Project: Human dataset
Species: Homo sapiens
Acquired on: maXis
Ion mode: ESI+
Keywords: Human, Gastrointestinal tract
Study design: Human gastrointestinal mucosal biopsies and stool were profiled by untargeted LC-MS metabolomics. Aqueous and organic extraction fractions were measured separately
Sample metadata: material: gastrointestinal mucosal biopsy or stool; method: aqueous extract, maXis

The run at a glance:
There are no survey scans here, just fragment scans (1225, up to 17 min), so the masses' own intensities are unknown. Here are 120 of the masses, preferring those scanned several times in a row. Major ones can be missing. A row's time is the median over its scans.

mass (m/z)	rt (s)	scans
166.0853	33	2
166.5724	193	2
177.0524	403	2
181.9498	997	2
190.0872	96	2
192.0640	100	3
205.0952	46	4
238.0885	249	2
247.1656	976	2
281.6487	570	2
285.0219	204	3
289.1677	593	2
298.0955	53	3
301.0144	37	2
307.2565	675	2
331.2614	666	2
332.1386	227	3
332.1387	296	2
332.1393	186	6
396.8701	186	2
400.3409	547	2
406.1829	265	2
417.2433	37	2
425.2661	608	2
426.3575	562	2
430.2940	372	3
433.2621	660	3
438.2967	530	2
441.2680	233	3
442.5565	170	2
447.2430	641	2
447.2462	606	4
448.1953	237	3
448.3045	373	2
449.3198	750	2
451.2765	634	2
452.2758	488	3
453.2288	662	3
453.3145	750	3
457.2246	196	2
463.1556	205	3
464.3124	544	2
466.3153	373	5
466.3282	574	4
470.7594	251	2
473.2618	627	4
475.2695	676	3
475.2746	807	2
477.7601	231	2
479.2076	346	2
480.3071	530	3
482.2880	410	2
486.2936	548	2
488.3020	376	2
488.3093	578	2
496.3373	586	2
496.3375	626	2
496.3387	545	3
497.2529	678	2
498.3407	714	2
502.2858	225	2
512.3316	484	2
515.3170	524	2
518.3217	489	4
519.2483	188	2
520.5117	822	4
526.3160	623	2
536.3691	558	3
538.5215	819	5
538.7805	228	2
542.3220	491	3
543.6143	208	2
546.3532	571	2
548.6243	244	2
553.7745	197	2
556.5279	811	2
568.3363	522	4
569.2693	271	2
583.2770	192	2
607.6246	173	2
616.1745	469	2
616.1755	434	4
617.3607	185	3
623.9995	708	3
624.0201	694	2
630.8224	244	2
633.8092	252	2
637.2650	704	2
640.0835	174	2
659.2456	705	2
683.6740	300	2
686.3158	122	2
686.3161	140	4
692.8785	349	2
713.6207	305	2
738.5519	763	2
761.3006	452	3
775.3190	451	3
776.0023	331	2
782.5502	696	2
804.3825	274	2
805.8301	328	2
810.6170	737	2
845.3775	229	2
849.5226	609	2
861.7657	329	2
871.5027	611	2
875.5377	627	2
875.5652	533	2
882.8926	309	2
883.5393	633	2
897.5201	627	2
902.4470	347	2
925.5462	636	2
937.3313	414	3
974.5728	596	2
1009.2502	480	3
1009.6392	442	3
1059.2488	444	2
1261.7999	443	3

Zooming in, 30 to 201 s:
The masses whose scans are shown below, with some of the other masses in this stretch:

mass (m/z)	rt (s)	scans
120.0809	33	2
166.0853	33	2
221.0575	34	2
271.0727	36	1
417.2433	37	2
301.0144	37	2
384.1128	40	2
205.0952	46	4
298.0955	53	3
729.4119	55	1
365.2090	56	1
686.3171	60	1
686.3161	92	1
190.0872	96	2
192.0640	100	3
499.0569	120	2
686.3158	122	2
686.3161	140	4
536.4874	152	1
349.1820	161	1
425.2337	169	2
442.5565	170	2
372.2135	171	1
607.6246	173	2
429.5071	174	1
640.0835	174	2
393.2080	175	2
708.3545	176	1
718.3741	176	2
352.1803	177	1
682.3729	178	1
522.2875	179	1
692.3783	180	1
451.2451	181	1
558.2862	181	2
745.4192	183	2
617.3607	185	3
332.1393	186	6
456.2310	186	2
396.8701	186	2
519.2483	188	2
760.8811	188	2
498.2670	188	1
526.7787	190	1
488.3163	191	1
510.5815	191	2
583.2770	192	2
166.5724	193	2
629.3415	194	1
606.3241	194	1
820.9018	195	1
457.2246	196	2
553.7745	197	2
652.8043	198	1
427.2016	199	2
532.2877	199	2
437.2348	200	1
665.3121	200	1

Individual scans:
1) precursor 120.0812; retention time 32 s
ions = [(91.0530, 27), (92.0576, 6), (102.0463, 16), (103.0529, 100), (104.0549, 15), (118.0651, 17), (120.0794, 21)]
Ion formula C8H10N+; adduct and structure open.
Peaks: 91.0530 = C7H7+; 103.0529 = C8H7+

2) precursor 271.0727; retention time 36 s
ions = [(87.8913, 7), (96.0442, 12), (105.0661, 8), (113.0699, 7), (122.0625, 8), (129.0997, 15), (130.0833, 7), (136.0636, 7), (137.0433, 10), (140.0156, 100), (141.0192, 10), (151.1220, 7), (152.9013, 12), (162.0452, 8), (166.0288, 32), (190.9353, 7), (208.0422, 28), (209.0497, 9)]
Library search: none. Candidate ion formulas, none certain: C11H15N2O4S+, score 0.17. Small ions: 151.1220 C9H15N2+.

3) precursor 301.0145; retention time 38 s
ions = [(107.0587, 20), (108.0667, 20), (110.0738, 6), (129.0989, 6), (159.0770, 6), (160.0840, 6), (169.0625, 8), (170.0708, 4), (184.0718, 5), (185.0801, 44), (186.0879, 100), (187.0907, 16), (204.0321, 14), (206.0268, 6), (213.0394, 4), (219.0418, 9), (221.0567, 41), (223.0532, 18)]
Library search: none. Candidate ion formulas, none certain: C10H10ClN4O3S+, score 0.15. Mass differences fit SO3 to 221.0567.

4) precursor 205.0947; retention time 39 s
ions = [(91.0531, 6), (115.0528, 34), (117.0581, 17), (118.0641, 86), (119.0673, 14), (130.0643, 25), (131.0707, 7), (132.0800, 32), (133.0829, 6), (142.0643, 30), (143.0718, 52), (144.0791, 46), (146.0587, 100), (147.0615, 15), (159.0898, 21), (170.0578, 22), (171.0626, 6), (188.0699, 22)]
Likely Tryptophan, NC(Cc1c[nH]c2ccccc12)C(=O)O (C11H12N2O2, [M+H]+).
Peaks: 91.0531 = C7H7+; 115.0528 = C9H7+; 118.0641 = C8H8N+ (piece *c1c[nH]c2ccccc12); 130.0643 = C9H8N+ indolylmethyl (quinolinium); 132.0800 = C9H10N+ (piece *Cc1c[nH]c2ccccc12); 142.0643 = C10H8N+; 144.0791 = C10H10N+; 146.0587 = C9H8NO+; 159.0898 = C10H11N2+ tryptophan immonium; 170.0578 = C11H8NO+; 188.0699 = C11H10NO2+
Structure candidates for C11H12N2O2 [M+H]+, most likely first: Tryptophan, NC(Cc1c[nH]c2ccccc12)C(=O)O (72%); other (28%)

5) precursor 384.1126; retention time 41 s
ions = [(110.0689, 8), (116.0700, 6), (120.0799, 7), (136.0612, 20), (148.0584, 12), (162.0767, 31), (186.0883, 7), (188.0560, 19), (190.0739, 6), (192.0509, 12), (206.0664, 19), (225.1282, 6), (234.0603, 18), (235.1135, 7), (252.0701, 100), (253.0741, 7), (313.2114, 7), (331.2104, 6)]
Tentative: S-N6-succinyladenosine (C14H17N5O8, [M+H]+), O=C(O)CC(Nc1ncnc2c1ncn2C1OC(CO)C(O)C1O)C(=O)O, or a close isomer.
Peaks: 136.0612 = C5H6N5+; 162.0767 = C7H8N5+; 188.0560 = C8H6N5O+; 192.0509 = C7H6N5O2+

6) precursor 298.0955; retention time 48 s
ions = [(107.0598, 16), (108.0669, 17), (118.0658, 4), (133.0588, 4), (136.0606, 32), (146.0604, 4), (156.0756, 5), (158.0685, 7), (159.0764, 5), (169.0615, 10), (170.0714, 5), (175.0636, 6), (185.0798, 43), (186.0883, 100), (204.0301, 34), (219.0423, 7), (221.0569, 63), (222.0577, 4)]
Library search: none. Formula: undetermined.

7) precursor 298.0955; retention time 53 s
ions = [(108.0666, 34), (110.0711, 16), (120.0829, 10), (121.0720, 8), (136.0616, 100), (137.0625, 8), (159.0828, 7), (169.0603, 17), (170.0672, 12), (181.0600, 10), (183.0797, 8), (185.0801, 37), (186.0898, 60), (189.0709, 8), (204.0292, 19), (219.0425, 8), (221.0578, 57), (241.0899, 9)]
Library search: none. Formula: undetermined.

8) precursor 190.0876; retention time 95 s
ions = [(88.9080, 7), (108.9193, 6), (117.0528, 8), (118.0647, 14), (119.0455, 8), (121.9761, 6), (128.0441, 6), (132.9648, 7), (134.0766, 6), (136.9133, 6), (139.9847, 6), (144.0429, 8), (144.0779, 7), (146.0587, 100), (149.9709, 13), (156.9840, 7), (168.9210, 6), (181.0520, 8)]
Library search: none. Formula: undetermined. Small ions: 118.0647 C8H8N+.

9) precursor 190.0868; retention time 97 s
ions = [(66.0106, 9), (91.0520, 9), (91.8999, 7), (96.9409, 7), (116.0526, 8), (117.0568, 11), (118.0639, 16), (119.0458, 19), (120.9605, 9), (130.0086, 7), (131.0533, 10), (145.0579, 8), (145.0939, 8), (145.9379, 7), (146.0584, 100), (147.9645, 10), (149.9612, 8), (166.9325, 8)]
Best ion formula, uncertain: C11H12NO2+.
Peaks: 118.0639 = C8H8N+; 146.0584 = C9H8NO+

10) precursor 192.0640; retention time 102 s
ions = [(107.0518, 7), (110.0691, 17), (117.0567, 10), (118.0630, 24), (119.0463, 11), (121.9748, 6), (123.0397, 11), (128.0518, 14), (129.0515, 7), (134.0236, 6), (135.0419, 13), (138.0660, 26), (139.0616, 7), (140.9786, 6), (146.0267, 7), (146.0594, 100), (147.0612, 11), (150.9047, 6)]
Ion C10H10NO3+, likely [M+H]+ of C10H9NO3; structure open.
Peaks: 118.0630 = C8H8N+; 134.0236 = C7H4NO2+; 135.0419 = C8H7O2+; 146.0594 = C9H8NO+

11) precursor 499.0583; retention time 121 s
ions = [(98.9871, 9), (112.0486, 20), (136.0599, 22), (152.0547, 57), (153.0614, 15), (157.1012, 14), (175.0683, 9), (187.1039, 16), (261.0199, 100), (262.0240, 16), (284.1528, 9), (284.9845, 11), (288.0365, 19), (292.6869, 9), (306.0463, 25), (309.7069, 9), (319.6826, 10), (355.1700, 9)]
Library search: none. Formula: undetermined. Small ions: 157.1012 C12H13+, 112.0486 C4H6N3O+.

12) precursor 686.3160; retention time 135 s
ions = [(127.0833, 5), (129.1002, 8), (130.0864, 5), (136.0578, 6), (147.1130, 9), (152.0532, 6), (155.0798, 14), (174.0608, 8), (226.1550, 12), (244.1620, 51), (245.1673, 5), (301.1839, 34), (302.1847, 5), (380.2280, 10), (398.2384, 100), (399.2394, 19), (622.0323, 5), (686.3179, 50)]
Ion C29H48N7O10S+, likely [M+H]+ of C29H47N7O10S; structure open.
Peaks: 130.0864 = C6H12NO2+; 147.1130 = C6H15N2O2+; 155.0798 = C7H11N2O2+; 686.3179 = C29H48N7O10S+ precursor
Structure candidates for C29H47N7O10S [M+H]+, most likely first: CSCCC(NC(C)=O)C(=O)NC(CC(=O)O)C(=O)N1CCCC1C(=O)NCC(=O)N1CCCC1C(=O)NC(CCCCN)C(=O)O (in silico) (21%); other (79%)

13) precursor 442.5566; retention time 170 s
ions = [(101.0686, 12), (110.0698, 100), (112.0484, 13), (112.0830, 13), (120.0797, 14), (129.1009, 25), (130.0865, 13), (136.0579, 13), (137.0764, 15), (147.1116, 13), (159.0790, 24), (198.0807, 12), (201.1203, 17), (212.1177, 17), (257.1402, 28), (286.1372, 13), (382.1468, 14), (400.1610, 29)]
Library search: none. Formula: undetermined. Small ions: 130.0865 C6H12NO2+, 112.0484 C4H6N3O+.

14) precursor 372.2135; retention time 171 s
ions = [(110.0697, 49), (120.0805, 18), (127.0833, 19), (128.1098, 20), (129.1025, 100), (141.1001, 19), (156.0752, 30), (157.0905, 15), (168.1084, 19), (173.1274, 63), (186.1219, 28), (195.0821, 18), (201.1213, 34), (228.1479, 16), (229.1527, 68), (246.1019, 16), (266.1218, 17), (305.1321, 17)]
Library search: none. Formula: undetermined.

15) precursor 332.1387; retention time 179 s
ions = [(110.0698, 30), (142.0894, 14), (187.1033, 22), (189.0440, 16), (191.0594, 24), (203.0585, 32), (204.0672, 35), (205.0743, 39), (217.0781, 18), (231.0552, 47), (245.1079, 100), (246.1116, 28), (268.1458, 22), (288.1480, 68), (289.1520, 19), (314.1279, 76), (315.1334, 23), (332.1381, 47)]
Ion C17H19FN3O3+, likely [M+H]+ of C17H18FN3O3; structure open.
Peaks: 110.0698 = C5H8N3+; 189.0440 = C10H6FN2O+; 191.0594 = C10H8FN2O+; 231.0552 = C12H8FN2O2+; 288.1480 = C16H19FN3O+; 314.1279 = C17H17FN3O2+; 332.1381 = C17H19FN3O3+ precursor

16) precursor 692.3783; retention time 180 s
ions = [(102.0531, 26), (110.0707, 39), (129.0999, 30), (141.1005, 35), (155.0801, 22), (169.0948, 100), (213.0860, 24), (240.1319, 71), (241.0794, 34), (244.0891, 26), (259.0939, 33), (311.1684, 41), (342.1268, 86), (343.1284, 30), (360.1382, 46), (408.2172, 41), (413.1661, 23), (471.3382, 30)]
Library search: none. Formula: undetermined. Small ions: 102.0531 C4H8NO2+.

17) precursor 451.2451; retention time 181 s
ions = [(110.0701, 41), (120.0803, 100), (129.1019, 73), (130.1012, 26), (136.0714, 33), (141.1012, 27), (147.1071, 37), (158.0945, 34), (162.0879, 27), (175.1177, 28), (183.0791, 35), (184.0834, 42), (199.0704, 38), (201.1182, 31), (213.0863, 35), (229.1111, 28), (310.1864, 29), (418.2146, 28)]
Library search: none. Formula: undetermined.

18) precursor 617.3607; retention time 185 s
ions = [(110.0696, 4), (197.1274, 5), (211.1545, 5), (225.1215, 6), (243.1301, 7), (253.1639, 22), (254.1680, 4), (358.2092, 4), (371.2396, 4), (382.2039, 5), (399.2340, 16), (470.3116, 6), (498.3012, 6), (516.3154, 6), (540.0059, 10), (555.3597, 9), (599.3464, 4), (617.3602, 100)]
Best ion formula, uncertain: C26H49N8O9+.
Peaks: 110.0696 = C5H8N3+; 197.1274 = C10H17N2O2+; 211.1545 = C10H19N4O+; 225.1215 = C11H17N2O3+; 358.2092 = C15H28N5O5+; 498.3012 = C22H40N7O6+; 555.3597 = C25H47N8O6+; 599.3464 = C26H47N8O8+; 617.3602 = C26H49N8O9+ precursor

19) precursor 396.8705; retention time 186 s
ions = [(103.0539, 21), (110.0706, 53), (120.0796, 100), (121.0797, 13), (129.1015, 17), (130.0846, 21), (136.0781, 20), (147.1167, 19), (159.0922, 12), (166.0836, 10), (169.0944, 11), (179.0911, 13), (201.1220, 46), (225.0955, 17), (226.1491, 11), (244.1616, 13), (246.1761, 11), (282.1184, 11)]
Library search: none. Formula: undetermined. Small ions: 147.1167 C11H15+, 103.0539 C8H7+.

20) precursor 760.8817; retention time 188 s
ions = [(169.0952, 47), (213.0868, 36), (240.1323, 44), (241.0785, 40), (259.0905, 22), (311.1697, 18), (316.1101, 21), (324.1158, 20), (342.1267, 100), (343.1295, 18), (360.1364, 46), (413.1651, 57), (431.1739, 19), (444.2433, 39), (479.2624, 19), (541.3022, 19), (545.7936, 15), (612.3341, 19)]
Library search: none. Formula: undetermined.

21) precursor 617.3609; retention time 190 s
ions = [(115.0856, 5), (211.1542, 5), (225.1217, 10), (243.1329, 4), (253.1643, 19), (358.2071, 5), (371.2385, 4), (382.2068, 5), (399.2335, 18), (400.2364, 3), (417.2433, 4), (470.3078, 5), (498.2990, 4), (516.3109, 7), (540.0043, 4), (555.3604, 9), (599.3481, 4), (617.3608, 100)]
Best ion formula, uncertain: C26H49N8O9+.
Peaks: 115.0856 = C5H11N2O+; 211.1542 = C10H19N4O+; 225.1217 = C11H17N2O3+; 498.2990 = C22H40N7O6+; 516.3109 = C22H42N7O7+; 555.3604 = C25H47N8O6+; 599.3481 = C26H47N8O8+; 617.3608 = C26H49N8O9+ precursor

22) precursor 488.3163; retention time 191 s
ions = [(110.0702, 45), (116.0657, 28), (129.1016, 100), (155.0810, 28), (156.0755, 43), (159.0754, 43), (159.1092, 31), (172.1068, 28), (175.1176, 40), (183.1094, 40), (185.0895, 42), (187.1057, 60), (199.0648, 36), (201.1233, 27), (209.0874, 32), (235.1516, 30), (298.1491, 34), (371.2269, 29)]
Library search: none. Formula: undetermined.

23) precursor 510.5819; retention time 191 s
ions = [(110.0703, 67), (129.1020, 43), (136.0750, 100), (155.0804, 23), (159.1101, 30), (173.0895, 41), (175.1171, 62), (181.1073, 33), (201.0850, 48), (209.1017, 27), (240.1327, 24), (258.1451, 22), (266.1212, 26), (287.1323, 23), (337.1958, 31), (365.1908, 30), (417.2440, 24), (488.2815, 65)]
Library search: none. Formula: undetermined.

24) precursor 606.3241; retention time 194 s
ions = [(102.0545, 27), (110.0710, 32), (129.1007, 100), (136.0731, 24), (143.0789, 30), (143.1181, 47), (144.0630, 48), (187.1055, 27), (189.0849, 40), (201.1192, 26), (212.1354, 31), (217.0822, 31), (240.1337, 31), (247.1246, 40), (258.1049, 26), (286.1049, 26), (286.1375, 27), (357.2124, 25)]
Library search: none. Formula: undetermined. Small ions: 143.1181 C7H15N2O+, 102.0545 C4H8NO2+.

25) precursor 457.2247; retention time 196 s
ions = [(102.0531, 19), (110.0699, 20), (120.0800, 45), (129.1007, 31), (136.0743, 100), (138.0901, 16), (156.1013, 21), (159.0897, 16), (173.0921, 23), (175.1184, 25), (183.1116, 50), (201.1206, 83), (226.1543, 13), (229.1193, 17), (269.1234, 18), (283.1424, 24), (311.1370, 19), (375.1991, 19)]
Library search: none. Candidate ion formulas, none certain: C24H33N4O3S+, score 0.08. Small ions: 102.0531 C4H8NO2+.

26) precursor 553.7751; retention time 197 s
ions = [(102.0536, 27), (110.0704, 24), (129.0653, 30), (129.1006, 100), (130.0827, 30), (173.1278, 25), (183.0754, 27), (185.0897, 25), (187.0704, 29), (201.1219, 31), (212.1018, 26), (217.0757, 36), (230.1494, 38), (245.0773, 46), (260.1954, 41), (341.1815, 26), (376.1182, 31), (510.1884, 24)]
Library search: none. Formula: undetermined. Small ions: 102.0536 C4H8NO2+.

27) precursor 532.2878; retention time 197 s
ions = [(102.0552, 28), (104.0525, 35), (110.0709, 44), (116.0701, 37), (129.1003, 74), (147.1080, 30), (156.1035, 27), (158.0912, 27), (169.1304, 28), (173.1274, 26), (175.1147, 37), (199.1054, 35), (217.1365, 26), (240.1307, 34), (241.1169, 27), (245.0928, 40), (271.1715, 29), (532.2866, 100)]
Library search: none. Formula: undetermined. Small ions: 116.0701 C5H10NO2+, 102.0552 C4H8NO2+.

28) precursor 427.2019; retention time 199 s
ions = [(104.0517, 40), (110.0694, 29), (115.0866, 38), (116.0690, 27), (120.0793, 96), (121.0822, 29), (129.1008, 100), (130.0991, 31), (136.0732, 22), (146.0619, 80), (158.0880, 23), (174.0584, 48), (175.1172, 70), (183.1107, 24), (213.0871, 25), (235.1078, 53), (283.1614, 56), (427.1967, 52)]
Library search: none. Formula: undetermined. Small ions: 116.0690 C5H10NO2+, 115.0866 C5H11N2O+.

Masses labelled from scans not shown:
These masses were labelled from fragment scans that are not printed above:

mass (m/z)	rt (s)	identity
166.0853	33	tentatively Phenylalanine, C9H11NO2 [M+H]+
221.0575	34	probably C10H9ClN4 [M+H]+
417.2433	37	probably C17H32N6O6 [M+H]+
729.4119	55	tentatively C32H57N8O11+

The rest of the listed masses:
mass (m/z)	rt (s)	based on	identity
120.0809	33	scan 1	C8H10N+
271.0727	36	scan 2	no label
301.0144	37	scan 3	no label
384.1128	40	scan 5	tentatively S-N6-succinyladenosine or an isomer, C14H17N5O8 [M+H]+
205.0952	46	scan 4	likely Tryptophan, C11H12N2O2 [M+H]+
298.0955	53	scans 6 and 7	no label
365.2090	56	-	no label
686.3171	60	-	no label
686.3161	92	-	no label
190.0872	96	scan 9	tentatively C11H12NO2+
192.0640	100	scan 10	probably C10H9NO3 [M+H]+
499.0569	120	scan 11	no label
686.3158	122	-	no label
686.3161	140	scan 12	probably C29H47N7O10S [M+H]+
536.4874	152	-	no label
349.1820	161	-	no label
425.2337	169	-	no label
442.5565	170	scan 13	no label
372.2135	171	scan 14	no label
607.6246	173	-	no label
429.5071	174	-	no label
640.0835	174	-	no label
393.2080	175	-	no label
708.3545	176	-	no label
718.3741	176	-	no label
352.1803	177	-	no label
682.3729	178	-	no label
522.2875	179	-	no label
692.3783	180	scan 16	no label
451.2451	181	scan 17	no label
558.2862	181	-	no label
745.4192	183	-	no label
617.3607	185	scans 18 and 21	tentatively C26H49N8O9+
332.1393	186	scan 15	probably C17H18FN3O3 [M+H]+
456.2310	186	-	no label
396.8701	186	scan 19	no label
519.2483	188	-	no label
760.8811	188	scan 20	no label
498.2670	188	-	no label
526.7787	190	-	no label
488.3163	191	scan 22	no label
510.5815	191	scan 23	no label
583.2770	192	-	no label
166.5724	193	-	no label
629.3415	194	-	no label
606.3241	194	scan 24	no label
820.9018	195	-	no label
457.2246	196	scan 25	no label
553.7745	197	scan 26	no label
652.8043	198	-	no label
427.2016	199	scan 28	no label
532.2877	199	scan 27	no label
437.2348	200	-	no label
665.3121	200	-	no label